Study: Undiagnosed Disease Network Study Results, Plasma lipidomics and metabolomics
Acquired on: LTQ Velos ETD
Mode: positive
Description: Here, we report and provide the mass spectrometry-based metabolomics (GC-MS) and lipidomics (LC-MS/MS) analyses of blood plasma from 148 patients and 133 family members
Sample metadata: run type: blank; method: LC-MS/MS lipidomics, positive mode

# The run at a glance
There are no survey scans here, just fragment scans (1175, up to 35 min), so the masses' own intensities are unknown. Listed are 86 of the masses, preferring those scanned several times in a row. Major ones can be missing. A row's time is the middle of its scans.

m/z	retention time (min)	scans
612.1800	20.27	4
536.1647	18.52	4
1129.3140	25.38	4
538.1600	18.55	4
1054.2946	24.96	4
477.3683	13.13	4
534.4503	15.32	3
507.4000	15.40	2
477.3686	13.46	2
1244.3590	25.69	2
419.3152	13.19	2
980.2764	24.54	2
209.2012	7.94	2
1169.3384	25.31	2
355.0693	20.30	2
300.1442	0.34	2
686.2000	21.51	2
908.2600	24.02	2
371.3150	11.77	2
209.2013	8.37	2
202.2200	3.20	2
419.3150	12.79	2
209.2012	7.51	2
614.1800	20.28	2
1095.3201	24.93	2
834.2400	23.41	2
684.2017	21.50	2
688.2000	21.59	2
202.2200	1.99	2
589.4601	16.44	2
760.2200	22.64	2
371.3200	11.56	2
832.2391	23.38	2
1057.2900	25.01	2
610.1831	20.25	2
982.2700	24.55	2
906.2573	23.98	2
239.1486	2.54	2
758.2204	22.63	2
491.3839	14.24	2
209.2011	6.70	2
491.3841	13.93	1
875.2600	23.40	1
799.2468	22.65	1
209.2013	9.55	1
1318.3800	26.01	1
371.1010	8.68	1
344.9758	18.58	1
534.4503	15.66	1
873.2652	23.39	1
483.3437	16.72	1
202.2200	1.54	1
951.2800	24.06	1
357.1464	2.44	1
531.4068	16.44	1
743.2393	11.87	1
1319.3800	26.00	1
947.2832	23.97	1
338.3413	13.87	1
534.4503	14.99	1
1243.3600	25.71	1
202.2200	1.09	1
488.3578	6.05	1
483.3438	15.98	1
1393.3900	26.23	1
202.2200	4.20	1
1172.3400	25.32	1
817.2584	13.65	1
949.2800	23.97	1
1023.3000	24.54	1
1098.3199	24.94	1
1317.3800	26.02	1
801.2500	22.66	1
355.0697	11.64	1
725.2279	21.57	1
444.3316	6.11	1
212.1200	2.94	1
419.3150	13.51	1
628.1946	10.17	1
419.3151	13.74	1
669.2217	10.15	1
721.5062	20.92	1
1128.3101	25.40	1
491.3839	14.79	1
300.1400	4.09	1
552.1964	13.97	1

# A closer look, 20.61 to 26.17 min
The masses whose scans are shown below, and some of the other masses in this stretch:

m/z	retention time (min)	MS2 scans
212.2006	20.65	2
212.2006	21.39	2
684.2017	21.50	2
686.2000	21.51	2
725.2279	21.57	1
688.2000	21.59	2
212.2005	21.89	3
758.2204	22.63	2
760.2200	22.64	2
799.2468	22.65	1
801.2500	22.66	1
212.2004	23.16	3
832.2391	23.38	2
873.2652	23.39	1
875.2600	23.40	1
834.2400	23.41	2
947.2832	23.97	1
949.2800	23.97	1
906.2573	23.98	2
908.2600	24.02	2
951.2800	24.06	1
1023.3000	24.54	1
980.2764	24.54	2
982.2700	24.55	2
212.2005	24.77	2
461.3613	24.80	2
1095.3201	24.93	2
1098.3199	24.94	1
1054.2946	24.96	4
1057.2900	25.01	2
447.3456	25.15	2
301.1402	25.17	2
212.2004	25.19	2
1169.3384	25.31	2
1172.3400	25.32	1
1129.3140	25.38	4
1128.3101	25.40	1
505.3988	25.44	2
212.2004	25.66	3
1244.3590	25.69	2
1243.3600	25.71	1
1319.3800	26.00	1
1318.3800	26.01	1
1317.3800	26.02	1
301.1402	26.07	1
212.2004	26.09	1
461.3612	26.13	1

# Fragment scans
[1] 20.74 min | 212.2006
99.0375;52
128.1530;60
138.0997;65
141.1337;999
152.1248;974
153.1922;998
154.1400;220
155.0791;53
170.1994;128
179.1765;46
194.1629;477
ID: Best ion formula, uncertain: C13H26NO+. Much of the strong signal is not assigned to this ion.

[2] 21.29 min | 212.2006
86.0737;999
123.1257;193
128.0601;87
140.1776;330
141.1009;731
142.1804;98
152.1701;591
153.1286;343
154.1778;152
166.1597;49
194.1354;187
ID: Best ion formula, uncertain: C13H26NO+. Much of the strong signal is not assigned to this ion.

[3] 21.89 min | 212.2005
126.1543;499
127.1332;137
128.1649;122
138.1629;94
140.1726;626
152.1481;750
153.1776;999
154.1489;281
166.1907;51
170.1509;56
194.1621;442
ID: Best ion formula, uncertain: C13H26NO+. Much of the strong signal is not assigned to this ion.

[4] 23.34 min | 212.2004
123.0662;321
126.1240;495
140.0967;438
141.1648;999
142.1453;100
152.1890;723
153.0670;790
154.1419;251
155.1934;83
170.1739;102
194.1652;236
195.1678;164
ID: Best ion formula, uncertain: C13H26NO+. Much of the strong signal is not assigned to this ion.

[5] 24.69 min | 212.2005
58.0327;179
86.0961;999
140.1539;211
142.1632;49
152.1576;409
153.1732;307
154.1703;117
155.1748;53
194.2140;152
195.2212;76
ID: Best ion formula, uncertain: C13H26NO+. Much of the strong signal is not assigned to this ion.

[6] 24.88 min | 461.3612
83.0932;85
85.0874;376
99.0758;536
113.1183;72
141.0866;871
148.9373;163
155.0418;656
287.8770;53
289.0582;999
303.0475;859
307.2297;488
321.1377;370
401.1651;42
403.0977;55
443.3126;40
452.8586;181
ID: Ion formula C29H49O4+; adduct and structure open. This scan alone may not settle the call. Much of the strong signal is not assigned to this ion.

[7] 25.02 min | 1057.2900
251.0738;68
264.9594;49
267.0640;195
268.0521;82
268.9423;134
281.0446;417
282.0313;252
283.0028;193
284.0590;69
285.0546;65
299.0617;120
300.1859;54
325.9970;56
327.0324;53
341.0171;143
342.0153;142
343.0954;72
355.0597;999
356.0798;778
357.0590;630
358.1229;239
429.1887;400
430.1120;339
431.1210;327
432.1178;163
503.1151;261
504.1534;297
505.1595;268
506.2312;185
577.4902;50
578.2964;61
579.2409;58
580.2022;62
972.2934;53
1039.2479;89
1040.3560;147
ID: Reads as siloxane background ion. This scan alone may not settle the call. (p = 0.93)

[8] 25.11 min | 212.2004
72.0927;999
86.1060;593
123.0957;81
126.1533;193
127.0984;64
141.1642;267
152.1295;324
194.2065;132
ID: Best ion formula, uncertain: C13H26NO+. (p = 0.68).
Peaks:
141.1642 C10H21+ loss of C3H5NO

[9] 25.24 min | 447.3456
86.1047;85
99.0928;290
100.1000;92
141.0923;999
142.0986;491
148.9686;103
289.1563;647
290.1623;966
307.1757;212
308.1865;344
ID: Best ion formula, uncertain: C28H47O4+. This scan alone may not settle the call. Much of the strong signal is not assigned to this ion.

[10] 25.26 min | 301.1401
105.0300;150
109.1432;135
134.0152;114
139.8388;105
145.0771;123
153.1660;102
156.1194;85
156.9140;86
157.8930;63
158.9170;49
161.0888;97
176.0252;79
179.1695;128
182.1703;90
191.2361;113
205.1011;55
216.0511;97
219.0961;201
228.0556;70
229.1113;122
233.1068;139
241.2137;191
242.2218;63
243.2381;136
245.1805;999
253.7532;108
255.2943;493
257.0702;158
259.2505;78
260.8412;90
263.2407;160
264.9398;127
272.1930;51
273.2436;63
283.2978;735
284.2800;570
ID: Ion formula C16H22NaO4+; adduct and structure open. Another ion of the same compound would help confirm this.

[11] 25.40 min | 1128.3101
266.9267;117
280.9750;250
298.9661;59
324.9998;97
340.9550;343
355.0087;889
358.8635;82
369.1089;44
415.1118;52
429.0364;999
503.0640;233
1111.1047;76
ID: Reads as siloxane background ion. This scan alone may not settle the call. (p = 0.93)

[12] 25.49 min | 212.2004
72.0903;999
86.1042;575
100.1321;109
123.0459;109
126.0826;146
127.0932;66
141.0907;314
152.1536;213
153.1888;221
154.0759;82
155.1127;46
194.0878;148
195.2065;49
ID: Best ion formula, uncertain: C13H26NO+. This scan alone may not settle the call. Much of the strong signal is not assigned to this ion.

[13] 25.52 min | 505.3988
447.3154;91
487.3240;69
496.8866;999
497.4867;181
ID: Best ion formula, uncertain: C30H53N2O4+. This scan alone may not settle the call. Much of the strong signal is not assigned to this ion.

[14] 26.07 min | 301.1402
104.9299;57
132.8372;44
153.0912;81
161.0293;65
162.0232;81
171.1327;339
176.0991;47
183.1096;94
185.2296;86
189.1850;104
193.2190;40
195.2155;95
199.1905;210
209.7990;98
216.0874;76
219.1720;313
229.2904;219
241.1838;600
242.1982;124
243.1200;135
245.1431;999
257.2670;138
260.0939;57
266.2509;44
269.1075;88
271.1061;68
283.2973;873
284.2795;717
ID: Best ion formula, uncertain: C16H22NaO4+. This scan alone may not settle the call.

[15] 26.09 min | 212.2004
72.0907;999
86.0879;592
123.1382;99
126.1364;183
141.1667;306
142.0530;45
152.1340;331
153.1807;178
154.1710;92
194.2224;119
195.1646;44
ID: Best ion formula, uncertain: C13H26NO+. This scan alone may not settle the call. Much of the strong signal is not assigned to this ion.

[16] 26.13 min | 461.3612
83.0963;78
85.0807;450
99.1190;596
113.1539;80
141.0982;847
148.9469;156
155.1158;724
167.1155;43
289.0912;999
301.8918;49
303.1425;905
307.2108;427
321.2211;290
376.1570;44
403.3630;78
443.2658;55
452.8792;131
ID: Best ion formula, uncertain: C29H49O4+. This scan alone may not settle the call. Much of the strong signal is not assigned to this ion.

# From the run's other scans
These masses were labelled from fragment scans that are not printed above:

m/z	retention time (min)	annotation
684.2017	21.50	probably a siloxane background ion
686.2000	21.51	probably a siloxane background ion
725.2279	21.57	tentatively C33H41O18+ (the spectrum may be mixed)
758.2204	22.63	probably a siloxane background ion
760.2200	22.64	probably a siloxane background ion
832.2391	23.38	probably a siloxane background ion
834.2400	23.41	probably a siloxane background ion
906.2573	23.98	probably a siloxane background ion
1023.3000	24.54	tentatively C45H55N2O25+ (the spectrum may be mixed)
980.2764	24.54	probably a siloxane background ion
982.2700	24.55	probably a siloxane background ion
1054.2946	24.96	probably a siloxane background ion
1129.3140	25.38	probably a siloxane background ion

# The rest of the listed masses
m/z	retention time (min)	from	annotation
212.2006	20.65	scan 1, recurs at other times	tentatively C13H26NO+ (the spectrum may be mixed) (perhaps background, or a peak's tail)
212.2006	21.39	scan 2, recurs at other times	tentatively C13H26NO+ (the spectrum may be mixed) (perhaps background, or a peak's tail)
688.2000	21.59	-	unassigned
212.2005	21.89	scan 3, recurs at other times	tentatively C13H26NO+ (the spectrum may be mixed) (perhaps background, or a peak's tail)
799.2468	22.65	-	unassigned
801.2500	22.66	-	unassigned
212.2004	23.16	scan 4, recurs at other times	tentatively C13H26NO+ (the spectrum may be mixed) (perhaps background, or a peak's tail)
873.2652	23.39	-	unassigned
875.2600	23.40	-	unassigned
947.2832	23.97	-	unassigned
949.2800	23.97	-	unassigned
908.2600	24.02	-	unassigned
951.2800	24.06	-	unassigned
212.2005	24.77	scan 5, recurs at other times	tentatively C13H26NO+ (the spectrum may be mixed) (perhaps background, or a peak's tail)
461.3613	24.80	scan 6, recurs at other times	probably C29H49O4+ (the spectrum may be mixed) (perhaps background, or a peak's tail)
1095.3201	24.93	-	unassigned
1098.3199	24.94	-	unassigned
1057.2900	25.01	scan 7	probably a siloxane background ion
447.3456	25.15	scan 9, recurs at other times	tentatively C28H47O4+ (the spectrum may be mixed) (perhaps background, or a peak's tail)
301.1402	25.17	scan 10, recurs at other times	probably C16H22NaO4+ (perhaps background, or a peak's tail)
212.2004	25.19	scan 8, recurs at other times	tentatively C13H26NO+ (perhaps background, or a peak's tail)
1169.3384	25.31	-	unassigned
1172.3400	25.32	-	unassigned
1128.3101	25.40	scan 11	probably a siloxane background ion
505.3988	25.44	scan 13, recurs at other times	tentatively C30H53N2O4+ (the spectrum may be mixed) (perhaps background, or a peak's tail)
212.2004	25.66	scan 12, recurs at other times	tentatively C13H26NO+ (the spectrum may be mixed) (perhaps background, or a peak's tail)
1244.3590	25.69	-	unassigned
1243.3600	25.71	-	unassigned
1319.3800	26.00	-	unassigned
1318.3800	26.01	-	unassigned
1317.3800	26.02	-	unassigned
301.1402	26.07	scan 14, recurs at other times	tentatively C16H22NaO4+ (perhaps background, or a peak's tail)
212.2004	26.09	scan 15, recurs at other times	tentatively C13H26NO+ (the spectrum may be mixed) (perhaps background, or a peak's tail)
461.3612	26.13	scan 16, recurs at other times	tentatively C29H49O4+ (the spectrum may be mixed) (perhaps background, or a peak's tail)